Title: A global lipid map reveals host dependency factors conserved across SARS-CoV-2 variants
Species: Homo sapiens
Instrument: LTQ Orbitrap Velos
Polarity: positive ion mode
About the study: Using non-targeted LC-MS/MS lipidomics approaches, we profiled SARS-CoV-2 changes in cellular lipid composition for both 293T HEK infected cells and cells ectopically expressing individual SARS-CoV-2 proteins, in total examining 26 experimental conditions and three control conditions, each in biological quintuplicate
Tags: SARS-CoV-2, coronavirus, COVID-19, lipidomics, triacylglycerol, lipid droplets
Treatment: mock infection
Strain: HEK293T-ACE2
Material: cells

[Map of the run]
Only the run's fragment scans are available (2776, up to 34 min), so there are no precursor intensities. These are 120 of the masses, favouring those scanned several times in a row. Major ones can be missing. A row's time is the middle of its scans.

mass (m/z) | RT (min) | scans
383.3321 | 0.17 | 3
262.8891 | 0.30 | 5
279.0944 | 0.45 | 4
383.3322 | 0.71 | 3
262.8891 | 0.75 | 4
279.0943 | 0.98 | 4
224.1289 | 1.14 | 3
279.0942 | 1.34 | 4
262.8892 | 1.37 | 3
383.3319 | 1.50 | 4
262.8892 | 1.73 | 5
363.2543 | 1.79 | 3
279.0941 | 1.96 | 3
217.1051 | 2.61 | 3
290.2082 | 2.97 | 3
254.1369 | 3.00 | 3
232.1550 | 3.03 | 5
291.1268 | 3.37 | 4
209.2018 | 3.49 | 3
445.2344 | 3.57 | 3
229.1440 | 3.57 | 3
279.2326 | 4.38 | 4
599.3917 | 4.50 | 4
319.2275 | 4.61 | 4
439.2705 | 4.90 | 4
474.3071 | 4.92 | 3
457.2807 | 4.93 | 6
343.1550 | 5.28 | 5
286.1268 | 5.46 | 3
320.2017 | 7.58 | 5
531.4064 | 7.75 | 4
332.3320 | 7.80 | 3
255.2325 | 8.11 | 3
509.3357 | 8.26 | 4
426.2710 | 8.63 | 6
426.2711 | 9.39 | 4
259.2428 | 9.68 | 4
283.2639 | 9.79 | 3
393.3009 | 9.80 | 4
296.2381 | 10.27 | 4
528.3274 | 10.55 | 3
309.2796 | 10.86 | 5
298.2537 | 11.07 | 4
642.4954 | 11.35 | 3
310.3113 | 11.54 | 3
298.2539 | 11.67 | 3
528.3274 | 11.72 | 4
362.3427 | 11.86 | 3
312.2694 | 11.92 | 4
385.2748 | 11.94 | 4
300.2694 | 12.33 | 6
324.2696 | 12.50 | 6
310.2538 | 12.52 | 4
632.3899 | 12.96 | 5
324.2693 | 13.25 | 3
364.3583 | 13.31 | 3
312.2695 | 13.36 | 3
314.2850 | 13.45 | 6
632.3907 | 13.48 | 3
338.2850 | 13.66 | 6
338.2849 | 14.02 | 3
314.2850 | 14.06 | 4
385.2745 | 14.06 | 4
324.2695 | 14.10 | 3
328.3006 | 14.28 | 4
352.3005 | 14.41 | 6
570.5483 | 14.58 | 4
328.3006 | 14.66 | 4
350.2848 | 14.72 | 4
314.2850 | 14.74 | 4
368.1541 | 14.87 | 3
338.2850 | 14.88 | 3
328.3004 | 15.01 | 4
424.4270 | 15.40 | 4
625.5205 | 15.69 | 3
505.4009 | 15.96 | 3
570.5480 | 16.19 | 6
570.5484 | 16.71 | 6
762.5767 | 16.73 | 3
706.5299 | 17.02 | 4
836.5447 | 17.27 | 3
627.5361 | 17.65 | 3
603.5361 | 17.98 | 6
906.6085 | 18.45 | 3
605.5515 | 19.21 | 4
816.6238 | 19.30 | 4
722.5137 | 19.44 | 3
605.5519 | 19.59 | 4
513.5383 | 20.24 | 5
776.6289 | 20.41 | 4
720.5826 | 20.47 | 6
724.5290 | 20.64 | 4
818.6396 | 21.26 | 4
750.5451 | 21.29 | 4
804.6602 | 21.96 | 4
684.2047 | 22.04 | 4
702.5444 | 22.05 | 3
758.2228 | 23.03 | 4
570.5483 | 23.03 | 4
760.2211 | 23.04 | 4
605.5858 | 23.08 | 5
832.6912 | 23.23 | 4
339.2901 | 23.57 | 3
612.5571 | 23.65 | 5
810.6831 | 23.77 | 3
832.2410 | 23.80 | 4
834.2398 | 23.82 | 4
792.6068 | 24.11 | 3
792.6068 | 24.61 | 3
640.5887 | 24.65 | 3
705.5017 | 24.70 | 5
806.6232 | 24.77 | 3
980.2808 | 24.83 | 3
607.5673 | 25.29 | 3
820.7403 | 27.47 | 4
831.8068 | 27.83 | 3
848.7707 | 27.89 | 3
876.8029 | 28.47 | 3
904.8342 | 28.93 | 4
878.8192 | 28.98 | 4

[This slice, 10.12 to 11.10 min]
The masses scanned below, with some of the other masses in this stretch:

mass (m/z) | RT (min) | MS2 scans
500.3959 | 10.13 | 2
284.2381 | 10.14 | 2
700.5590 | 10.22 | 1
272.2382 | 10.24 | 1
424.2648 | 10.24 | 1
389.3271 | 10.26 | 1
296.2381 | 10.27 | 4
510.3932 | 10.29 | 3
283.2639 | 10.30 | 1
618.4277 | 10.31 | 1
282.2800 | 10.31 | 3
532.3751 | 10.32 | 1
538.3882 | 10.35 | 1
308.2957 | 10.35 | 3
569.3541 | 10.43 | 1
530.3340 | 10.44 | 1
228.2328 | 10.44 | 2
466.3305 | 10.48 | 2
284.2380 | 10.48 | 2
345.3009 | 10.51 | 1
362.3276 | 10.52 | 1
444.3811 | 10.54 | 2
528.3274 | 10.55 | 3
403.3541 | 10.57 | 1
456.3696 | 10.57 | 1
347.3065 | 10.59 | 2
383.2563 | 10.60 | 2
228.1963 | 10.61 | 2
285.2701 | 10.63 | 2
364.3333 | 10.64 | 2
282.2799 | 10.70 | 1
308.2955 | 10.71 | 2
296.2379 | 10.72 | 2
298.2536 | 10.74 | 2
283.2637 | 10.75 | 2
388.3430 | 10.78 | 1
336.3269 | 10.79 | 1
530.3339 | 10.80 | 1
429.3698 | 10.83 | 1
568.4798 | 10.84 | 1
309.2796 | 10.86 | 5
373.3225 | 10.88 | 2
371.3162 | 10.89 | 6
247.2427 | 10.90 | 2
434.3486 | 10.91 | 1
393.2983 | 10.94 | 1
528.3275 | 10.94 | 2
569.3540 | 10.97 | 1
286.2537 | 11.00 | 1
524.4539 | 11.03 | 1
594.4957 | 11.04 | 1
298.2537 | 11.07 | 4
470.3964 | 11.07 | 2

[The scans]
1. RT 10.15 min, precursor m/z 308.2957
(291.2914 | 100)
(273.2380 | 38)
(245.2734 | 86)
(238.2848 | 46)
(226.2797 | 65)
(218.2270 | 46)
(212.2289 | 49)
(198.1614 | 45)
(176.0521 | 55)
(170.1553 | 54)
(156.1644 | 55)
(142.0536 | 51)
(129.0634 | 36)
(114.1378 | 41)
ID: Ion formula probably C20H38NO+. Much of the strong signal is not assigned to this ion.

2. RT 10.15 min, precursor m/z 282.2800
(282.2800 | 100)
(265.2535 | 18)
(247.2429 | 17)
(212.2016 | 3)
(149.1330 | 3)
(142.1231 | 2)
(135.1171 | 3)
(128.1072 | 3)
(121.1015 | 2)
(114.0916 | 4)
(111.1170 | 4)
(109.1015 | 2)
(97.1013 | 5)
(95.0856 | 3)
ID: Precursor loses NH3 to 265.2535, H2O + NH3 to 247.2429. A weak lead: FA 18:1 amide, C18H35NO, [M+H]+.

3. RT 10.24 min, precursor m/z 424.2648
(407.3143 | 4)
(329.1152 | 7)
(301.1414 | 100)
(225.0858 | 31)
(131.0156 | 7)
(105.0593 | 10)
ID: Ion formula C30H34NO+; adduct and structure open. This scan alone may not settle the call. Much of the strong signal is not assigned to this ion.

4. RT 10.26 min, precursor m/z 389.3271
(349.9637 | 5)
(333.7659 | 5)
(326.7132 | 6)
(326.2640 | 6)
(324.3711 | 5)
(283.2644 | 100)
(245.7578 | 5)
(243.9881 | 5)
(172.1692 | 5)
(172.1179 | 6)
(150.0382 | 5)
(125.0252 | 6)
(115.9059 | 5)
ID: C22H45O5+; most likely C22H44O5 as [M+H]+. No structure assigned.
Candidates for C22H44O5 [M+H]+, with the chance of each:
  2-[2-(2-hydroxyethoxy)ethoxy]ethyl hexadecanoate, CCCCCCCCCCCCCCCC(=O)OCCOCCOCCO, p=0.47
  something else, p=0.53

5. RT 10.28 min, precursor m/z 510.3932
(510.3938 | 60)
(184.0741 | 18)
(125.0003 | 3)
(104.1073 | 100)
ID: Likely the lipid LPC O-18:0 (C26H56NO6P, [M+H]+).

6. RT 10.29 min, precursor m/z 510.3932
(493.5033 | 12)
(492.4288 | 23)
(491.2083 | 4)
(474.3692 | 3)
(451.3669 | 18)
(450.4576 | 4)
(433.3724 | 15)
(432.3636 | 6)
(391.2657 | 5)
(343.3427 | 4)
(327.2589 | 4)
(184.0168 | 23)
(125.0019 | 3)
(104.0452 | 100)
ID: Ion formula probably C26H57NO6P+. Much of the strong signal is not assigned to this ion.

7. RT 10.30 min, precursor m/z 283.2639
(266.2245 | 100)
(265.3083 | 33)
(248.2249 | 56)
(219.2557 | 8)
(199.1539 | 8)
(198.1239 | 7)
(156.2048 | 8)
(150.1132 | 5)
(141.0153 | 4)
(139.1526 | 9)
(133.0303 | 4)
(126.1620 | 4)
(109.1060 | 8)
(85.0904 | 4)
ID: Ion formula probably C18H35O2+.

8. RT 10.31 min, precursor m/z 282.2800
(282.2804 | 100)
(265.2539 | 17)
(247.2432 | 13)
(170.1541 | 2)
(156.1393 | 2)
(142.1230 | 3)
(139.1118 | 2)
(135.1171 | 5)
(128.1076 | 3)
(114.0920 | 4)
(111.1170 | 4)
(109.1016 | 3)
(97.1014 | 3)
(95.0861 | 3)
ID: Precursor loses NH3 to 265.2539, H2O + NH3 to 247.2432. A weak lead: FA 18:1 amide, C18H35NO, [M+H]+.

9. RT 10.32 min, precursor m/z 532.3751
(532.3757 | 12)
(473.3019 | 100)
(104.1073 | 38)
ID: Elutes with scan 5, and the two masses fit one molecule, C26H56NO6P, as [M+H]+ there and [M+Na]+ here. Precursor loses C3H9N to 473.3019. Likely the lipid PC O-18:0 (C26H56NO6P, [M+Na]+).

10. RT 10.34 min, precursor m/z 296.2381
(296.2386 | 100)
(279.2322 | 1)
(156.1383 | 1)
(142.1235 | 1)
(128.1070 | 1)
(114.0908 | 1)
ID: Ion formula probably C21H30N+. This scan alone may not settle the call.

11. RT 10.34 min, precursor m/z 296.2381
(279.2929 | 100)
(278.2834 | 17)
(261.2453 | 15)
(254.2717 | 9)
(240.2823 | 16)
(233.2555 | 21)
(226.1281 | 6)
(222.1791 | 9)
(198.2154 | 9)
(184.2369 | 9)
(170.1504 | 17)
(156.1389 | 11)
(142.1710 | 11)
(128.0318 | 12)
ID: Ion formula probably C21H30N+. This scan alone may not settle the call. Much of the strong signal is not assigned to this ion.

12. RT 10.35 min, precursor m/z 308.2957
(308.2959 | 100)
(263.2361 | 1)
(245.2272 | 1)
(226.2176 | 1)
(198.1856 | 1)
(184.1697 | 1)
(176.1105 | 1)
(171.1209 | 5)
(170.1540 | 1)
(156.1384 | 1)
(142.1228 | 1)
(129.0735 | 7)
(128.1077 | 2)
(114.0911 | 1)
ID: Ion formula probably C20H38NO+. This scan alone may not settle the call.

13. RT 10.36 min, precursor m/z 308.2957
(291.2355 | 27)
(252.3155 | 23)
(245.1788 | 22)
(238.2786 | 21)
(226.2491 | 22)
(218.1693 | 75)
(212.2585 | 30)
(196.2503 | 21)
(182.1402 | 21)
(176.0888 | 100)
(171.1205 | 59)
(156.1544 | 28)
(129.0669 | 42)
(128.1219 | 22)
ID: Ion formula C20H38NO+; adduct and structure open. This scan alone may not settle the call. Much of the strong signal is not assigned to this ion.

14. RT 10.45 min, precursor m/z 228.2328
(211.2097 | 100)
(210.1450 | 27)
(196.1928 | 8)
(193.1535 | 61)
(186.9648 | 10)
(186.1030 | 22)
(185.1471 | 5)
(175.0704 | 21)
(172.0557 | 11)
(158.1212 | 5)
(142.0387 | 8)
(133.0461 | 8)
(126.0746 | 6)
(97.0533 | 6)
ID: Ion formula probably C14H30NO+. Much of the strong signal is not assigned to this ion.

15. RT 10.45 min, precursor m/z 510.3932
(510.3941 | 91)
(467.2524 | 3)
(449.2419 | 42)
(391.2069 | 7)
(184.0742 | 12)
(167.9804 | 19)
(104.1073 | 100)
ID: A weak lead: LPC O-18:0, C26H56NO6P, [M+H]+.

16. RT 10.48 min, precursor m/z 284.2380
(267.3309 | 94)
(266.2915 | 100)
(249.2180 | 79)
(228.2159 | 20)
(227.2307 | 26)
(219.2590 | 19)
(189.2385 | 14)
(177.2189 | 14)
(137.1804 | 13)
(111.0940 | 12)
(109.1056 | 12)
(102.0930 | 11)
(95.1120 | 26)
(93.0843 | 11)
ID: Ion formula probably C20H30N+. This scan alone may not settle the call. Much of the strong signal is not assigned to this ion.

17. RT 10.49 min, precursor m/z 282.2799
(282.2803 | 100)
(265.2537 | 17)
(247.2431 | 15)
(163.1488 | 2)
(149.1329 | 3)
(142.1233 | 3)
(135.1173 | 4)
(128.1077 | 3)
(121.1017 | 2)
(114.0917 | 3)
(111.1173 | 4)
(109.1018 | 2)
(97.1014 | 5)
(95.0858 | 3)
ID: Precursor loses NH3 to 265.2537, H2O + NH3 to 247.2431. A weak lead: FA 18:1 amide, C18H35NO, [M+H]+.

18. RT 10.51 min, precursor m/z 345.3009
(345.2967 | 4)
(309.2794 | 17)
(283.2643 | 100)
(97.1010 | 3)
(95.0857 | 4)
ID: Precursor loses 2 H2O to 309.2794. Likely 2-(2-hydroxyethoxy)ethyl hexadecanoate, CCCCCCCCCCCCCCCC(=O)OCCOCCO or a close isomer (C20H40O4, [M+H]+). Class: Fatty Acyls.

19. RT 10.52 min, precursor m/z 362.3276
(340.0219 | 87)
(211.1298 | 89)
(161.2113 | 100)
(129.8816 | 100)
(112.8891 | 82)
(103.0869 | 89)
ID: Ion formula probably C20H44NO4+. This scan alone may not settle the call.

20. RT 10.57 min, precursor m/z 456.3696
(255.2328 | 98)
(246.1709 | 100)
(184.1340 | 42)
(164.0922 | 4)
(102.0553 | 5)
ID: Ion formula probably C26H50NO5+.

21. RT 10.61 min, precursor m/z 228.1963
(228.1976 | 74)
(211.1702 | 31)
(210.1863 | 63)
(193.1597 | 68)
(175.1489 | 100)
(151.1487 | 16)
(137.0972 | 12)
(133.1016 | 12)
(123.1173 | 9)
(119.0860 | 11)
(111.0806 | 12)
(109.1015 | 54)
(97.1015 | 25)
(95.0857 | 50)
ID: Ion formula C13H26NO2+; adduct and structure open.

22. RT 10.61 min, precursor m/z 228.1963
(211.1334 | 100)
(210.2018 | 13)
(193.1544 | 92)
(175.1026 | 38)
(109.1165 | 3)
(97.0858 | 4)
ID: Ion formula probably C13H26NO2+. This scan alone may not settle the call. Much of the strong signal is not assigned to this ion.

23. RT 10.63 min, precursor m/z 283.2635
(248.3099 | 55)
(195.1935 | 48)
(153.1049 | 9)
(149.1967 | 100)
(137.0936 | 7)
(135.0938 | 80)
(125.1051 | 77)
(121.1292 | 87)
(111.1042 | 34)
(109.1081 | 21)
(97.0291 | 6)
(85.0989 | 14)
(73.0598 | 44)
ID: Ion formula probably C18H35O2+. This scan alone may not settle the call. Much of the strong signal is not assigned to this ion.

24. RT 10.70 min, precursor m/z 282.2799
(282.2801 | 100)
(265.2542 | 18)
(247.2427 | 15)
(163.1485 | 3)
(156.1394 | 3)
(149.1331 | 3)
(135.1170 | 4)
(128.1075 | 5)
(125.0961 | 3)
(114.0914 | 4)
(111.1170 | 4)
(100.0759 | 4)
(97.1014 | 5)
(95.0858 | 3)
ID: Precursor loses NH3 to 265.2542, H2O + NH3 to 247.2427. A weak lead: FA 18:1 amide, C18H35NO, [M+H]+.

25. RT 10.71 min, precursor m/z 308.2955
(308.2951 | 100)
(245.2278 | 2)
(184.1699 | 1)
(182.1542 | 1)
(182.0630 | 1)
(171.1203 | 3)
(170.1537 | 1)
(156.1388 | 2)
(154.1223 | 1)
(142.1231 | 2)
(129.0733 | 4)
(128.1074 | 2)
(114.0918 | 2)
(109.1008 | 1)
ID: Ion formula probably C20H38NO+. This scan alone may not settle the call.

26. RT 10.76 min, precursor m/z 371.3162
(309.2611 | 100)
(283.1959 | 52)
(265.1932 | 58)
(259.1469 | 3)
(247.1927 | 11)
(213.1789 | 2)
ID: Ion formula C22H43O4+; adduct and structure open. This scan alone may not settle the call. Much of the strong signal is not assigned to this ion.

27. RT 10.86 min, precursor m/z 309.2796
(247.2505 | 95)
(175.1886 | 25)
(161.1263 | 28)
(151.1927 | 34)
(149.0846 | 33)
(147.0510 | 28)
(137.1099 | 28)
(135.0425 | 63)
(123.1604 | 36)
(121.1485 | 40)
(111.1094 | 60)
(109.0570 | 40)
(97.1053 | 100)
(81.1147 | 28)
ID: Ion formula probably C20H37O2+. Much of the strong signal is not assigned to this ion.

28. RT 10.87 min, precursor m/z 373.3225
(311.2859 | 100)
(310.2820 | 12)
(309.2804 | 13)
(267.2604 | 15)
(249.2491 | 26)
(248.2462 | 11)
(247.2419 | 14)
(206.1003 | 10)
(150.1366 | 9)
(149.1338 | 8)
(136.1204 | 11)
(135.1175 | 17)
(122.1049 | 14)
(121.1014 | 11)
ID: Low-mass fragments fit 135.1175 C10H15+, 121.1014 C9H13+.

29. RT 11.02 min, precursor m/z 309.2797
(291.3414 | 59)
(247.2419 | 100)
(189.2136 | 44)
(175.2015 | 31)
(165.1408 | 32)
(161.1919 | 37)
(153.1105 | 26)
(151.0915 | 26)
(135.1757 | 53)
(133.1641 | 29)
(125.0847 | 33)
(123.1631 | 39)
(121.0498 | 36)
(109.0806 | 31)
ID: Ion formula probably C20H37O2+. Much of the strong signal is not assigned to this ion.

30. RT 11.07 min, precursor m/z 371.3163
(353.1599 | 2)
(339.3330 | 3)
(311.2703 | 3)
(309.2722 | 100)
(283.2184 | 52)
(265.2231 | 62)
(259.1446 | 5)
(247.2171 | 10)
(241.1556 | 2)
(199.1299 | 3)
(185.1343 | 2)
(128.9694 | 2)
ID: Ion formula C22H43O4+; adduct and structure open. This scan alone may not settle the call. Much of the strong signal is not assigned to this ion.

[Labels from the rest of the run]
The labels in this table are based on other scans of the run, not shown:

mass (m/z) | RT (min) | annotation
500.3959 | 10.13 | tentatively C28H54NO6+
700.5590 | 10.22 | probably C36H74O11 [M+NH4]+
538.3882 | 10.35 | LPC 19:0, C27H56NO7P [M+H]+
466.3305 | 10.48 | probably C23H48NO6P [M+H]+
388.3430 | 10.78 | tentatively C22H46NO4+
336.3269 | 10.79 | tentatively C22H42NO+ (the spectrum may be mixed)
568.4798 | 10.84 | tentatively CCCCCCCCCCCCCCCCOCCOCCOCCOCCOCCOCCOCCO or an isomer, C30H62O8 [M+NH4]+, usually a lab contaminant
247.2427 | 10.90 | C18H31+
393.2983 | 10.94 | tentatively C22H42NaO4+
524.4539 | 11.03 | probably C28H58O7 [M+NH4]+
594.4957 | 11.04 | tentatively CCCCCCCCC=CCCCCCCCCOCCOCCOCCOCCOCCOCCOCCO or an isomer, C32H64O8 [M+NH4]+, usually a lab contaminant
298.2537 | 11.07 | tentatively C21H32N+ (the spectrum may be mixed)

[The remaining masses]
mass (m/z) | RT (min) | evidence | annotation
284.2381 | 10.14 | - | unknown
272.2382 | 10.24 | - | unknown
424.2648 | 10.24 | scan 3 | probably C30H34NO+ (the spectrum may be mixed)
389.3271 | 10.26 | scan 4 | probably C22H44O5 [M+H]+
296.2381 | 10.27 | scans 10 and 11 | tentatively C21H30N+
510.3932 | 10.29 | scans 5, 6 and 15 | likely LPC O-18:0, C26H56NO6P [M+H]+
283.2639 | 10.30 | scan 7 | tentatively C18H35O2+
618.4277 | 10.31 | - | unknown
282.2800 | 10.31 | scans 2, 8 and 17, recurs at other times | tentatively FA 18:1 amide, C18H35NO [M+H]+, usually a lab contaminant (perhaps background, or a peak's tail)
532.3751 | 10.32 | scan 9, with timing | probably [M+Na]+ of the molecule that gives 510.3932 (likely LPC O-18:0)
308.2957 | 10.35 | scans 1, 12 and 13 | tentatively C20H38NO+ (the spectrum may be mixed)
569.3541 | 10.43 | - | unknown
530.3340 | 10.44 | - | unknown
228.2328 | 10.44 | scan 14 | tentatively C14H30NO+ (the spectrum may be mixed)
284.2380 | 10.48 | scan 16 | tentatively C20H30N+ (the spectrum may be mixed)
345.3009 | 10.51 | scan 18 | likely 2-(2-hydroxyethoxy)ethyl hexadecanoate or an isomer, C20H40O4 [M+H]+, usually a lab contaminant
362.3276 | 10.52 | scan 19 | tentatively C20H44NO4+
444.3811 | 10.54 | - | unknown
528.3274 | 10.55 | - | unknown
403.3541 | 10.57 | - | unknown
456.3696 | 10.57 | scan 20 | tentatively C26H50NO5+
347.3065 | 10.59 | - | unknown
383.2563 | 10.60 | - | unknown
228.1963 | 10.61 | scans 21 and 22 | C13H26NO2+
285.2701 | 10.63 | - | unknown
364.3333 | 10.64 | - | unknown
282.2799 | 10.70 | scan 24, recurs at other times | tentatively FA 18:1 amide, C18H35NO [M+H]+, usually a lab contaminant (perhaps background, or a peak's tail)
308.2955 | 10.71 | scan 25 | tentatively C20H38NO+
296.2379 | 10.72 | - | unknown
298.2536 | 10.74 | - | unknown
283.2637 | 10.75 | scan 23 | tentatively C18H35O2+ (the spectrum may be mixed)
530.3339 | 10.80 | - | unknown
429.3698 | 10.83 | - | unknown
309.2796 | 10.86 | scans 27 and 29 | tentatively C20H37O2+ (the spectrum may be mixed)
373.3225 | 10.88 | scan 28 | unknown
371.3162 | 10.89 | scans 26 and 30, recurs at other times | probably C22H43O4+ (the spectrum may be mixed) (perhaps background, or a peak's tail)
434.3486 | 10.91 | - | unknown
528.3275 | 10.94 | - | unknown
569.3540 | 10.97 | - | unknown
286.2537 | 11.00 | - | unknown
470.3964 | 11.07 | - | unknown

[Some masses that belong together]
- At 10.29 min, 2 masses probably come from one molecule, likely LPC O-18:0 (C26H56NO6P): 510.3932 [M+H]+ and 532.3751 [M+Na]+.